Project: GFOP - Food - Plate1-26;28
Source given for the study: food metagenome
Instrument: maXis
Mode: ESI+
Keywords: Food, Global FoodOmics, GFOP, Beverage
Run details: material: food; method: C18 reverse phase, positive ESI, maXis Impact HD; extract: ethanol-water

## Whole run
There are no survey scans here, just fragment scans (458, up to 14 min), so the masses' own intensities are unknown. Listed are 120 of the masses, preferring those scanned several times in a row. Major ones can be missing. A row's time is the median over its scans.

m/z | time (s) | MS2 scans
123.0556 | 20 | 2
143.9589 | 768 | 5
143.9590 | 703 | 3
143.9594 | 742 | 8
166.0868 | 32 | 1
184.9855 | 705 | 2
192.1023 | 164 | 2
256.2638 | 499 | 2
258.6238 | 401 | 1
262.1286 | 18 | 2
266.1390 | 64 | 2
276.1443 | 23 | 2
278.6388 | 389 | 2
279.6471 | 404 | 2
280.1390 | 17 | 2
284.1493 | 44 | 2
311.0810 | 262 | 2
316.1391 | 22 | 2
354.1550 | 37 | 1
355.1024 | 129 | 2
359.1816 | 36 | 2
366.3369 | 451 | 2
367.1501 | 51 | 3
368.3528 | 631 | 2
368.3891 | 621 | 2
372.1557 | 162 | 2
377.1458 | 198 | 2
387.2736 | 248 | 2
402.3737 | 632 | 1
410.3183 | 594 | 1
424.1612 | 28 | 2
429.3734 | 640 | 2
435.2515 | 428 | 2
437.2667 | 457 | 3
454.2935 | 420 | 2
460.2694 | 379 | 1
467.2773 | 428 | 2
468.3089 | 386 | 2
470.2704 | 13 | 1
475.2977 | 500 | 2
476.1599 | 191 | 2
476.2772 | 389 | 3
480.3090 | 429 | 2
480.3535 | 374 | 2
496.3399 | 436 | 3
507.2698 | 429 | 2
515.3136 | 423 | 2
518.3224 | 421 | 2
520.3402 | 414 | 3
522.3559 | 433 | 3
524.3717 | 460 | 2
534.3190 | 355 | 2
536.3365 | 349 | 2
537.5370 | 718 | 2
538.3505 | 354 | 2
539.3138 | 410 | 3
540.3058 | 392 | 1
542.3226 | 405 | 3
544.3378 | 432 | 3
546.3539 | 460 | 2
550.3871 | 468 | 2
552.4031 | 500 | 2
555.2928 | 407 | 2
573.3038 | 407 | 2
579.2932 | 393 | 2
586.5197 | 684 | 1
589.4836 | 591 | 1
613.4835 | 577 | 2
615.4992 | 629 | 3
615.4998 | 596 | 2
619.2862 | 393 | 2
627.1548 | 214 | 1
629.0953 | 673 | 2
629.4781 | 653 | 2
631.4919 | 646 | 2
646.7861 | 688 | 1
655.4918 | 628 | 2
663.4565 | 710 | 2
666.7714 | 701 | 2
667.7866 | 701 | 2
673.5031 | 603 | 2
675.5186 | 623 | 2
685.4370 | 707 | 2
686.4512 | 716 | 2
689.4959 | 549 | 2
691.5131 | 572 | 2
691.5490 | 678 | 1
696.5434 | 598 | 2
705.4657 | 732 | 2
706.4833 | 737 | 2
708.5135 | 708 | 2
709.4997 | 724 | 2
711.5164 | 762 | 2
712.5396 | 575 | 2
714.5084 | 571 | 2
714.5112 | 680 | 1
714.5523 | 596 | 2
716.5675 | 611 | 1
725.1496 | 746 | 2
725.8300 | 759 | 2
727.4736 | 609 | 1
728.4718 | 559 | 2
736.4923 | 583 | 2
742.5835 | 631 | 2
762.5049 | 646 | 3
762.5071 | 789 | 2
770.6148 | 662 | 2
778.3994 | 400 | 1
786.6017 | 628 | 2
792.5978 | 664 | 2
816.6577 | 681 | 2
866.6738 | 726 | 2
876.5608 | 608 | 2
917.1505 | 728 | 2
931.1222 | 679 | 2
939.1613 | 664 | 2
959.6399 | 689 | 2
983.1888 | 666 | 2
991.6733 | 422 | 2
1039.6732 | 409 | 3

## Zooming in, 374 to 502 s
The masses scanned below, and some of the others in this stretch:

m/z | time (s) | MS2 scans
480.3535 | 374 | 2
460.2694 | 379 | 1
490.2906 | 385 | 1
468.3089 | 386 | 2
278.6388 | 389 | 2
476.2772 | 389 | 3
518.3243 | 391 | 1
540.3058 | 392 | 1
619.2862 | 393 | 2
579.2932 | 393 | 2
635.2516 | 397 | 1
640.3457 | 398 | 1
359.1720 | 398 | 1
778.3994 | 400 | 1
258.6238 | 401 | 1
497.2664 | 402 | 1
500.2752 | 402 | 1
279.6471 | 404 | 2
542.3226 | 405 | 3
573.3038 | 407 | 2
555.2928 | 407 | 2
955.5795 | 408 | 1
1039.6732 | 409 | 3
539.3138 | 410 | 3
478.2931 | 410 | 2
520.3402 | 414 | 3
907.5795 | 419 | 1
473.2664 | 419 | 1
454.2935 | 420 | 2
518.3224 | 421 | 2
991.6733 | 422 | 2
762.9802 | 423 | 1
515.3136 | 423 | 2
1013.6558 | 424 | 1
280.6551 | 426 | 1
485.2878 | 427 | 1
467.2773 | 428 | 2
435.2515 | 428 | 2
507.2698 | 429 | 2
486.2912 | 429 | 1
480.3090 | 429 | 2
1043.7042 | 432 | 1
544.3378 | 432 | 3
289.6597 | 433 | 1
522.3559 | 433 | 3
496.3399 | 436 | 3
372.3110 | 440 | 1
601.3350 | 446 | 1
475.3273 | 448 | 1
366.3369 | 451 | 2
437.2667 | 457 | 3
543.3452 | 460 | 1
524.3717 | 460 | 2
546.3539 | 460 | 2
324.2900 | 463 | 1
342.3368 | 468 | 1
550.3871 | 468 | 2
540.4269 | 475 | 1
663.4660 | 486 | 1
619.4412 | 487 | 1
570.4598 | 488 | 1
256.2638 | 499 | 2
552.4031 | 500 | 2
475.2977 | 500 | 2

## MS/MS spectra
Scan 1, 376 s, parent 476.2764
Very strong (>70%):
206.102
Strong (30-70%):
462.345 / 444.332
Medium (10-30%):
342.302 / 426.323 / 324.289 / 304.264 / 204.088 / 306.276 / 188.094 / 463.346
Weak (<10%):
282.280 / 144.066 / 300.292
Small ions: 144.066 C6H10NO3+.

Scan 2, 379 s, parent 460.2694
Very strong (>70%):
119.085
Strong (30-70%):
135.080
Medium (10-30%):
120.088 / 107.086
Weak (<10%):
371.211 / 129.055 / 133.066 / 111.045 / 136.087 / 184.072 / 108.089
Tentative composition C26H38NO6+. A better scan would help confirm this. (p = 0.70).
Peaks:
- m/z 135.080 C9H11O+
- m/z 133.066 C9H9O+
- m/z 129.055 C6H9O3+
- m/z 119.085 C9H11+
- m/z 111.045 C6H7O2+
- m/z 107.086 C8H11+

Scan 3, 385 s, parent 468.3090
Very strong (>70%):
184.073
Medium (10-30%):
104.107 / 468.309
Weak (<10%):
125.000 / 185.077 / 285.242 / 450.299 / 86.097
Fragments are those of a lysophosphatidylcholine. Mass fits LPC 14:0, C22H46NO7P, as [M+H]+.
Peaks:
- m/z 468.309 C22H47NO7P+ (precursor)
- m/z 450.299 C22H45NO6P+
- m/z 285.242 C17H33O3+
- m/z 184.073 C5H15NO4P+
- m/z 125.000 C2H6O4P+
- m/z 104.107 C5H14NO+

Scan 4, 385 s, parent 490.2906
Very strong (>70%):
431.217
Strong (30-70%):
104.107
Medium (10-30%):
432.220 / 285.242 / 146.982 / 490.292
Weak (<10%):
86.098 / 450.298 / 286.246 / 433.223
Appears at about the same time as scan 3, and the two masses fit one molecule, C22H46NO7P, as [M+H]+ there and [M+Na]+ here. Tentatively the lipid LPC 14:0 (C22H46NO7P, [M+Na]+). (p = 0.69).
Peaks:
- m/z 490.292 C22H46NNaO7P+ (precursor)
- m/z 431.217 C19H37NaO7P+
- m/z 146.982 C2H5NaO4P+
- m/z 104.107 C5H14NO+
- m/z 86.098 C5H12N+

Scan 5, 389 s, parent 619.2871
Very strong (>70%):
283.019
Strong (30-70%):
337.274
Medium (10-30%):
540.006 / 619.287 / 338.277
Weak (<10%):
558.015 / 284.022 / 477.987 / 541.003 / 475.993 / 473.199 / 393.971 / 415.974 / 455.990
Likely the lipid LPI 18:2 (C27H49O12P, [M+Na]+). (p = 0.77).
Peaks:
- m/z 619.287 C27H49NaO12P+ (precursor)
- m/z 337.274 C21H37O3+
- m/z 283.019 C6H13NaO9P+

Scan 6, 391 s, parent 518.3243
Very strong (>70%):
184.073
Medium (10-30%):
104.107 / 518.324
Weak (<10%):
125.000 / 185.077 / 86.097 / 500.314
LPC 18:3, C26H48NO7P, [M+H]+; lysophosphatidylcholine by its class-specific fragments.
Peaks:
- m/z 518.324 C26H49NO7P+ (precursor)
- m/z 184.073 C5H15NO4P+
- m/z 125.000 C2H6O4P+
- m/z 104.107 C5H14NO+

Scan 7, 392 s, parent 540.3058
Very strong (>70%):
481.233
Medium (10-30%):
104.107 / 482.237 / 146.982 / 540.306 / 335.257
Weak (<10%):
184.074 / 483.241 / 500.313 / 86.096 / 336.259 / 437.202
Appears at about the same time as scan 6, and together they fit one molecule, C26H48NO7P, as [M+H]+ there and [M+Na]+ here. So this ion is probably C26H48NNaO7P+.
Peaks:
- m/z 540.306 C26H48NNaO7P+ (precursor)
- m/z 481.233 C23H39NaO7P+
- m/z 335.257 C19H36NaO3+
- m/z 146.982 C2H5NaO4P+
- m/z 104.107 C5H14NO+

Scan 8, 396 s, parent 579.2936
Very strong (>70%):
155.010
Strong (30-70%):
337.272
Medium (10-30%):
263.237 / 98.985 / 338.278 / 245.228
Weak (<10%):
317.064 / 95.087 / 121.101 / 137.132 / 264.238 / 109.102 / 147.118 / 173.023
Tentative composition C27H48O11P+. (p = 0.80). Likely class: Glycerophospholipids.
Peaks:
- m/z 317.064 C9H18O10P+
- m/z 263.237 C18H31O+
- m/z 245.228 C18H29+
- m/z 155.010 C3H8O5P+
- m/z 147.118 C11H15+
- m/z 137.132 C10H17+
- m/z 121.101 C9H13+
- m/z 109.102 C8H13+
- m/z 98.985 H4O4P+

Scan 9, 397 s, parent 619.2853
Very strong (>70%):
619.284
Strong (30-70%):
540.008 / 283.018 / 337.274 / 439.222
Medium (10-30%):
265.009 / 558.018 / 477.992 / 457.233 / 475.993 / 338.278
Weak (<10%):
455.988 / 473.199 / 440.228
Ion formula C27H49NaO12P+; adduct and structure open.

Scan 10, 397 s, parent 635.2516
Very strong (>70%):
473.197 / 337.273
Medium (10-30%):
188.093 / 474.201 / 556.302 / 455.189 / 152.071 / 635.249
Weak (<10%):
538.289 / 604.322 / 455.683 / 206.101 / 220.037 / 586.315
Mass differences fit C6H12O6 to 455.189. Small ions: 152.071 C8H10NO2+.

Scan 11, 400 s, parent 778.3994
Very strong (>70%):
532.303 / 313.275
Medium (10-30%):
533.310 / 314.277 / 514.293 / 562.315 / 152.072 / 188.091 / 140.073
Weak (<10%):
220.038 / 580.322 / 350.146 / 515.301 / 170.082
Small ions: 170.082 C8H12NO3+, 152.072 C8H10NO2+.

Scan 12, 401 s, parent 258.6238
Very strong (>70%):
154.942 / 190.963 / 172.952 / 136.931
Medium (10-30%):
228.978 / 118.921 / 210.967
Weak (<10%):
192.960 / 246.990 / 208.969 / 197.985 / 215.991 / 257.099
Likely inorganic or metal-containing ion. (p = 0.80)

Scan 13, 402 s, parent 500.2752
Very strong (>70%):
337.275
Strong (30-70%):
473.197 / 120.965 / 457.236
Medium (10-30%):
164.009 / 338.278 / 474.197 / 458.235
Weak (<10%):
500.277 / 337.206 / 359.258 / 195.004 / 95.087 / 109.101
Likely the lipid LPE 18:2 (C23H44NO7P, [M+Na]+).

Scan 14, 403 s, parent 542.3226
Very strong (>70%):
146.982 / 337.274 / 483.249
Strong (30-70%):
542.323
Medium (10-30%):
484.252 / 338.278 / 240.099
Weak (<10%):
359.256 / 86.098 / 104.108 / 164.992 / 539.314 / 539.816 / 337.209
Ion C26H50NNaO7P+, likely [M+Na]+ of C26H50NO7P; structure open. (p = 0.99). Likely class: Glycerophospholipids.
Peaks:
- m/z 483.249 C23H41NaO7P+
- m/z 359.256 C21H36NaO3+
- m/z 337.274 C21H37O3+
- m/z 164.992 C2H7NaO5P+
- m/z 146.982 C2H5NaO4P+
- m/z 104.108 C5H14NO+
- m/z 86.098 C5H12N+

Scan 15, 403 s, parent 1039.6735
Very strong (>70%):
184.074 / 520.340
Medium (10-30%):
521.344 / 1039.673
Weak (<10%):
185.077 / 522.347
Appears at about the same time as scan 14, and the two masses fit one molecule, C26H50NO7P, as [M+Na]+ there and [2M+H]+ here. So this ion is probably C52H101N2O14P2+.

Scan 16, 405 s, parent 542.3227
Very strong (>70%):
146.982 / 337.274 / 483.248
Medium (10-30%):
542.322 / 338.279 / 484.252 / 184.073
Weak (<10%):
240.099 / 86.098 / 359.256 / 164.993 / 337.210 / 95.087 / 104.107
Ion C26H50NNaO7P+, likely [M+Na]+ of C26H50NO7P; structure open. (p = 1.00). Likely class: Glycerophospholipids.
Peaks:
- m/z 542.322 C26H50NNaO7P+ (precursor)
- m/z 483.248 C23H41NaO7P+
- m/z 359.256 C21H36NaO3+
- m/z 337.274 C21H37O3+
- m/z 164.993 C2H7NaO5P+
- m/z 146.982 C2H5NaO4P+

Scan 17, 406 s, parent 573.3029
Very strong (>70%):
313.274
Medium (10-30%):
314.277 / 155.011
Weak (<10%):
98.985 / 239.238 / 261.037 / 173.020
Likely the lipid LPI 16:0 (C25H49O12P, [M+H]+). (p = 0.90).
Peaks:
- m/z 313.274 C19H37O3+
- m/z 155.011 C3H8O5P+

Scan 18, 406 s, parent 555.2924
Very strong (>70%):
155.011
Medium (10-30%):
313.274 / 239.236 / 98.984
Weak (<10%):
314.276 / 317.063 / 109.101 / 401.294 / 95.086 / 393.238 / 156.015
Likely the lipid LPI 16:0 (C25H49O12P, [M+H-H2O]+). (p = 0.81).
Peaks:
- m/z 317.063 C9H18O10P+
- m/z 313.274 C19H37O3+
- m/z 155.011 C3H8O5P+
- m/z 109.101 C8H13+
- m/z 98.984 H4O4P+
- m/z 95.086 C7H11+

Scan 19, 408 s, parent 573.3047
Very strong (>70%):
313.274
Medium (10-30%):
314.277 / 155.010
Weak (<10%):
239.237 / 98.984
Likely the lipid LPI 16:0 (C25H49O12P, [M+H]+). (p = 0.90).
Peaks:
- m/z 313.274 C19H37O3+
- m/z 155.010 C3H8O5P+

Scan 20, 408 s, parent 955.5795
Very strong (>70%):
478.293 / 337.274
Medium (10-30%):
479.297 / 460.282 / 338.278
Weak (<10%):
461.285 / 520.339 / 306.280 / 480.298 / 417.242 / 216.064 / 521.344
Tentative composition C46H89N2O14P2+. (p = 0.82). Likely class: Glycerophospholipids.
Peaks:
- m/z 478.293 C23H45NO7P+
- m/z 460.282 C23H43NO6P+
- m/z 417.242 C21H38O6P+
- m/z 337.274 C21H37O3+
- m/z 306.280 C20H36NO+

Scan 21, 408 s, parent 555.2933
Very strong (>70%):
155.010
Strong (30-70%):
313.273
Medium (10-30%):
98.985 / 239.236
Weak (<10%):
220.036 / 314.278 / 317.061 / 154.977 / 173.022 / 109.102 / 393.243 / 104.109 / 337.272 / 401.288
Likely the lipid LPI 16:0 (C25H49O12P, [M+H-H2O]+). A better scan would help confirm this. (p = 0.70).
Peaks:
- m/z 155.010 C3H8O5P+

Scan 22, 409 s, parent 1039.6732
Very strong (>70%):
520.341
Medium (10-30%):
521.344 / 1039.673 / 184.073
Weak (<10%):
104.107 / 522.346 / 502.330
Elutes with scan 14, and together they fit one molecule, C26H50NO7P, as [M+Na]+ there and [2M+H]+ here. So this ion is probably C52H101N2O14P2+.

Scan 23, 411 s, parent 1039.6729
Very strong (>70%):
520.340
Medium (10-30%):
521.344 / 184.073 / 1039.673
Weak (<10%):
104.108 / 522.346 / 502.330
Appears at about the same time as scan 14, and the two masses fit one molecule, C26H50NO7P, as [M+Na]+ there and [2M+H]+ here. So this ion is probably C52H101N2O14P2+.

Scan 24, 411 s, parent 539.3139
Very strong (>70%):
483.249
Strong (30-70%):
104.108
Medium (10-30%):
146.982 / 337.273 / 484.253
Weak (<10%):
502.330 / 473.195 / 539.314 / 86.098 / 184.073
Tentative composition C29H48O7P+. This ion alone may not settle the call.

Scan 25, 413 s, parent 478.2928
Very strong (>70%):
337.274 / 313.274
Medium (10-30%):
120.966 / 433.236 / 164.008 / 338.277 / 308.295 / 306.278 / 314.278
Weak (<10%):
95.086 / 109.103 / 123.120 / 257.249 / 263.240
Lipid: LPE 18:2 (C23H44NO7P, [M+H]+). The chain is known only by its carbons and double bonds.
Peaks:
- m/z 433.236 C21H38O7P+
- m/z 337.274 C21H37O3+
- m/z 313.274 C19H37O3+
- m/z 308.295 C20H38NO+
- m/z 257.249 C16H33O2+
- m/z 95.086 C7H11+

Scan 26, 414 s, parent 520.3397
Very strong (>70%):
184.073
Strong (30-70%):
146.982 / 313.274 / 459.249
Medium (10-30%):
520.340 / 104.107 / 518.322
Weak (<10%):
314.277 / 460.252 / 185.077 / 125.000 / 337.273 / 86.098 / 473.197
Tentatively the lipid LPC 18:2 (C26H50NO7P, [M+H]+). (p = 0.54).
Peaks:
- m/z 520.340 C26H51NO7P+ (precursor)
- m/z 337.273 C21H37O3+
- m/z 313.274 C19H37O3+
- m/z 184.073 C5H15NO4P+
- m/z 125.000 C2H6O4P+
- m/z 104.107 C5H14NO+

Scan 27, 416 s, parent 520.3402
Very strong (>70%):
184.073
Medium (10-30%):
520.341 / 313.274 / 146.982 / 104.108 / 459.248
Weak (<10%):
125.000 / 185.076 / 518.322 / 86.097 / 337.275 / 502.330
Tentatively the lipid LPC 18:2 (C26H50NO7P, [M+H]+). (p = 0.54).
Peaks:
- m/z 520.341 C26H51NO7P+ (precursor)
- m/z 337.275 C21H37O3+
- m/z 313.274 C19H37O3+
- m/z 184.073 C5H15NO4P+
- m/z 125.000 C2H6O4P+
- m/z 104.108 C5H14NO+
- m/z 86.097 C5H12N+

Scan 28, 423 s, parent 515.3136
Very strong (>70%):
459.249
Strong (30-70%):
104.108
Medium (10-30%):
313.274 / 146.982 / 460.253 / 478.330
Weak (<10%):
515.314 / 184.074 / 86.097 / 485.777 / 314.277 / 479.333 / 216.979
Small ions: 104.108 C5H14NO+, 86.097 C5H12N+.

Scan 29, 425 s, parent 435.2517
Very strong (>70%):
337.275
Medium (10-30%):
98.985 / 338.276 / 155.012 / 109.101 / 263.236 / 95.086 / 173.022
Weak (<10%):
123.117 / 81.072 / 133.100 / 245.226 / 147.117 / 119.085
Tentatively the lipid LPA 18:2 (C21H39O7P, [M+H]+). (p = 0.57).
Peaks:
- m/z 337.275 C21H37O3+
- m/z 245.226 C18H29+
- m/z 173.022 C3H10O6P+
- m/z 147.117 C11H15+
- m/z 123.117 C9H15+
- m/z 119.085 C9H11+
- m/z 109.101 C8H13+
- m/z 98.985 H4O4P+
- m/z 95.086 C7H11+

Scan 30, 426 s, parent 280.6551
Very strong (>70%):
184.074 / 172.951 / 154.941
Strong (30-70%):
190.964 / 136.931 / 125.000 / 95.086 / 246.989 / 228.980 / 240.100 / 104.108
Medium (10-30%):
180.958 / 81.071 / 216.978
Likely inorganic or metal-containing ion. A better scan would help confirm this. (p = 0.74)

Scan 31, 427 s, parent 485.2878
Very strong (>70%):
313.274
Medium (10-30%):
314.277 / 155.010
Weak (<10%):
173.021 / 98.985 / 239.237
LPG 16:0, C22H45O9P, [M+H]+ (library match).
Peaks:
- m/z 313.274 C19H37O3+
- m/z 239.237 C16H31O+
- m/z 173.021 C3H10O6P+
- m/z 155.010 C3H8O5P+

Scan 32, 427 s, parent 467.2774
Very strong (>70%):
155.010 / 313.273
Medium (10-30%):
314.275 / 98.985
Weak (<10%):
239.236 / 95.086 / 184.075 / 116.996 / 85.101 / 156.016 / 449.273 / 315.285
Appears at about the same time as scan 31, and the two masses fit one molecule, C22H45O9P, as [M+H]+ there and [M+H-H2O]+ here. The ion is then C22H44O8P+.

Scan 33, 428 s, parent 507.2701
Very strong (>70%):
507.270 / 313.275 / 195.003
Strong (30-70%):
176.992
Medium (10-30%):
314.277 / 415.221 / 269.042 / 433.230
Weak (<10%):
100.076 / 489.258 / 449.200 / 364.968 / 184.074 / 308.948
Appears at about the same time as scan 31, and the two masses fit one molecule, C22H45O9P, as [M+H]+ there and [M+Na]+ here. Likely the lipid LPG 16:0 (C22H45O9P, [M+Na]+). (p = 0.89).
Peaks:
- m/z 507.270 C22H45NaO9P+ (precursor)
- m/z 489.258 C22H43NaO8P+
- m/z 313.275 C19H37O3+
- m/z 195.003 C3H9NaO6P+
- m/z 176.992 C3H7NaO5P+

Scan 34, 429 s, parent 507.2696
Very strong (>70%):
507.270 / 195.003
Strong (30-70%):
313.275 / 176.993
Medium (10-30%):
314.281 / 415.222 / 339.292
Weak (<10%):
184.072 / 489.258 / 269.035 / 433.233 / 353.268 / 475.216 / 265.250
Comes out with scan 31, and together they fit one molecule, C22H45O9P, as [M+H]+ there and [M+Na]+ here. Likely the lipid LPG 16:0 (C22H45O9P, [M+Na]+). (p = 0.90).
Peaks:
- m/z 507.270 C22H45NaO9P+ (precursor)
- m/z 433.233 C19H39NaO7P+
- m/z 415.222 C19H37NaO6P+
- m/z 339.292 C21H39O3+
- m/z 313.275 C19H37O3+
- m/z 195.003 C3H9NaO6P+
- m/z 176.993 C3H7NaO5P+

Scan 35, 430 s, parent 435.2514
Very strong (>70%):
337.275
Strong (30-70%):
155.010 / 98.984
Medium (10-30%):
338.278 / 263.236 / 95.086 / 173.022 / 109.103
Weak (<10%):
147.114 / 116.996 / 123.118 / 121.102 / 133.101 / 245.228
Tentatively the lipid LPA 18:2 (C21H39O7P, [M+H]+). (p = 0.58).
Peaks:
- m/z 337.275 C21H37O3+
- m/z 245.228 C18H29+
- m/z 173.022 C3H10O6P+
- m/z 155.010 C3H8O5P+
- m/z 133.101 C10H13+
- m/z 123.118 C9H15+
- m/z 121.102 C9H13+
- m/z 98.984 H4O4P+
- m/z 95.086 C7H11+

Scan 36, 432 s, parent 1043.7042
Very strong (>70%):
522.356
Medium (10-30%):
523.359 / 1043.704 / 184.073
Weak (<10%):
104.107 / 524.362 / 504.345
Ion formula C52H105N2O14P2+; adduct and structure open. Much of the strong signal is not assigned to this ion.

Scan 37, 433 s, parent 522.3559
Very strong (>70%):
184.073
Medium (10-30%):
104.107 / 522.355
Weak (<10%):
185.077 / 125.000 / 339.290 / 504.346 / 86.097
LPC 18:1, C26H52NO7P, [M+H]+; lysophosphatidylcholine by its class-specific fragments.
Peaks:
- m/z 522.355 C26H53NO7P+ (precursor)
- m/z 504.346 C26H51NO6P+
- m/z 339.290 C21H39O3+
- m/z 184.073 C5H15NO4P+
- m/z 125.000 C2H6O4P+
- m/z 104.107 C5H14NO+

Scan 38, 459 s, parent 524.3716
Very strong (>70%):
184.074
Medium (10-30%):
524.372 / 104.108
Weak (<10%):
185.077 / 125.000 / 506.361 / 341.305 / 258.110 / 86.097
Fragments are those of a lysophosphatidylcholine. Mass fits LPC 18:0, C26H54NO7P, as [M+H]+.
Peaks:
- m/z 524.372 C26H55NO7P+ (precursor)
- m/z 506.361 C26H53NO6P+
- m/z 341.305 C21H41O3+
- m/z 184.074 C5H15NO4P+
- m/z 125.000 C2H6O4P+
- m/z 104.108 C5H14NO+

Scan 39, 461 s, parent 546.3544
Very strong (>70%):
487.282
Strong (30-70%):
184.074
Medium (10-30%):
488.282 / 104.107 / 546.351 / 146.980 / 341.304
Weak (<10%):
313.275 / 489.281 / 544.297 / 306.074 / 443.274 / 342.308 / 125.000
Appears at about the same time as scan 38, and together they fit one molecule, C26H54NO7P, as [M+H]+ there and [M+Na]+ here. Tentatively the lipid LPC 18:0 (C26H54NO7P, [M+Na]+). (p = 0.52).
Peaks:
- m/z 546.351 C26H54NNaO7P+ (precursor)
- m/z 487.282 C23H45NaO7P+
- m/z 313.275 C19H37O3+
- m/z 104.107 C5H14NO+

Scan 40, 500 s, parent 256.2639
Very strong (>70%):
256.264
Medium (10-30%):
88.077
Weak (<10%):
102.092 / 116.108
Likely Palmitamide, CCCCCCCCCCCCCCCC(N)=O or a close isomer (C16H33NO, [M+H]+). (p = 0.77). Likely class: Fatty Acyls.
Peaks:
- m/z 256.264 C16H34NO+ (precursor)
- m/z 116.108 C6H14NO+
- m/z 102.092 C5H12NO+

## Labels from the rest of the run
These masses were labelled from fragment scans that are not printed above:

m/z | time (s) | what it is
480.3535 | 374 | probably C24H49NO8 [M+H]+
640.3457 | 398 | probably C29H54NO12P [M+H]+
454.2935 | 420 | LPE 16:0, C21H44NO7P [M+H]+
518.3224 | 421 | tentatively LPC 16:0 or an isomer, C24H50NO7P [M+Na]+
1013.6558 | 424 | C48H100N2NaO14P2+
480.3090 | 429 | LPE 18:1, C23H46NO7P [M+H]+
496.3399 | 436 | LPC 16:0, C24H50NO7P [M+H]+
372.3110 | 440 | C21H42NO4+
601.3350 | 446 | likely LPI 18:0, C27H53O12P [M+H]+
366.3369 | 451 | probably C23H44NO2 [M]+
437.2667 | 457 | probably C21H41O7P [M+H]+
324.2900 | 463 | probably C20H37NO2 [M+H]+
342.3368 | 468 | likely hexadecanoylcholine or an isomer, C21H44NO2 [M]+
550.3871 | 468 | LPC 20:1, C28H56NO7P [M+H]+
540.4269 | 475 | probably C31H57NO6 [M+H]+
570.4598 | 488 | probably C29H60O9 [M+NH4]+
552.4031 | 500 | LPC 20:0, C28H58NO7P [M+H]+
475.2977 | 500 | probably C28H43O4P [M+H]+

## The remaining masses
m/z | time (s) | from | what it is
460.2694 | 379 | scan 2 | tentatively C26H38NO6+
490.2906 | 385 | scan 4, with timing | probably [M+Na]+ of the molecule that gives 468.3089 (LPC 14:0)
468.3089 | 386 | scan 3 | LPC 14:0, C22H46NO7P [M+H]+
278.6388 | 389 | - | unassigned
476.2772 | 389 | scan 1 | unassigned
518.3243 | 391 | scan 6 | LPC 18:3, C26H48NO7P [M+H]+
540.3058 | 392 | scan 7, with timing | probably [M+Na]+ of the molecule that gives 518.3243 (LPC 18:3)
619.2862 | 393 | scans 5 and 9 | likely LPI 18:2, C27H49O12P [M+Na]+
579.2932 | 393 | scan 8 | tentatively C27H48O11P+
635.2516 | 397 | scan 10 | unassigned
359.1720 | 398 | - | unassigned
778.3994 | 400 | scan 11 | unassigned
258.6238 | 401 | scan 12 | probably an inorganic or metal-containing ion
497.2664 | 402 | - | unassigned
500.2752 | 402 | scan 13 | likely LPE 18:2, C23H44NO7P [M+Na]+
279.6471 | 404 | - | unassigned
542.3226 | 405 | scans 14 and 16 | probably C26H50NO7P [M+Na]+
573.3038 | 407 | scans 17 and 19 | likely LPI 16:0, C25H49O12P [M+H]+
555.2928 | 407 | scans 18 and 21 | likely LPI 16:0, C25H49O12P [M+H-H2O]+
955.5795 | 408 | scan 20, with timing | probably [2M+H]+ of the molecule that gives 478.2931 (LPE 18:2)
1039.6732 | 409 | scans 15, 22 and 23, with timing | probably [2M+H]+ of the molecule that gives 520.3402 (tentatively LPC 18:2)
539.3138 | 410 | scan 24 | tentatively C29H48O7P+
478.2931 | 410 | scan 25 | LPE 18:2, C23H44NO7P [M+H]+
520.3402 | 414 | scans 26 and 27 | tentatively LPC 18:2, C26H50NO7P [M+H]+
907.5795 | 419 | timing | probably [2M+H]+ of the molecule that gives 454.2935 (LPE 16:0)
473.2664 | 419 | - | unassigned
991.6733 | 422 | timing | probably [2M+H]+ of the molecule that gives 518.3224 (tentatively LPC 16:0 or an isomer)
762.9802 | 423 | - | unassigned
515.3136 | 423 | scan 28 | unassigned
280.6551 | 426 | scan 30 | probably an inorganic or metal-containing ion
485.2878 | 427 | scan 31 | putatively LPG 16:0, C22H45O9P [M+H]+
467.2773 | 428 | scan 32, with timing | probably [M+H-H2O]+ of the molecule that gives 485.2878 (putatively LPG 16:0)
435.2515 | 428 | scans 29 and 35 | tentatively LPA 18:2, C21H39O7P [M+H]+
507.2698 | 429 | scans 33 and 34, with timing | probably [M+Na]+ of the molecule that gives 485.2878 (putatively LPG 16:0)
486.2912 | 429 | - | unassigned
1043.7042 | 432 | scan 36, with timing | probably [2M+H]+ of the molecule that gives 522.3559 (LPC 18:1)
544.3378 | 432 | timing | probably [M+Na]+ of the molecule that gives 522.3559 (LPC 18:1)
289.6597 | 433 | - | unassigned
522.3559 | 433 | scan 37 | LPC 18:1, C26H52NO7P [M+H]+
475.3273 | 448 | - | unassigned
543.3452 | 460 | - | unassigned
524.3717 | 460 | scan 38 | LPC 18:0, C26H54NO7P [M+H]+
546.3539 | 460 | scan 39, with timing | probably [M+Na]+ of the molecule that gives 524.3717 (LPC 18:0)
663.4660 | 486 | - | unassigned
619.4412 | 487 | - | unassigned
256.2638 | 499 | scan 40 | likely Palmitamide or an isomer, C16H33NO [M+H]+, usually a lab contaminant

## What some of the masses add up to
- At 386 s, 2 masses probably come from one molecule, LPC 14:0 (C22H46NO7P): 468.3089 [M+H]+ and 490.2906 [M+Na]+.
- At 391 s, 2 masses probably come from one molecule, LPC 18:3 (C26H48NO7P): 518.3243 [M+H]+ and 540.3058 [M+Na]+.
- At 410 s, 2 masses probably come from one molecule, LPE 18:2 (C23H44NO7P): 478.2931 [M+H]+ and 955.5795 [2M+H]+.
- At 414 s, 2 masses probably come from one molecule, tentatively LPC 18:2 (C26H50NO7P): 520.3402 [M+H]+ and 1039.6732 [2M+H]+.
- At 420 s, 2 masses probably come from one molecule, LPE 16:0 (C21H44NO7P): 454.2935 [M+H]+ and 907.5795 [2M+H]+.
- At 421 s, 2 masses probably come from one molecule, tentatively LPC 16:0 or an isomer (C24H50NO7P): 518.3224 [M+Na]+ and 991.6733 [2M+H]+.
- At 427 s, 3 masses probably come from one molecule, putatively LPG 16:0 (C22H45O9P): 485.2878 [M+H]+, 507.2698 [M+Na]+ and 467.2773 [M+H-H2O]+.
- At 433 s, 3 masses probably come from one molecule, LPC 18:1 (C26H52NO7P): 522.3559 [M+H]+, 544.3378 [M+Na]+ and 1043.7042 [2M+H]+.
- At 460 s, 2 masses probably come from one molecule, LPC 18:0 (C26H54NO7P): 524.3717 [M+H]+ and 546.3539 [M+Na]+.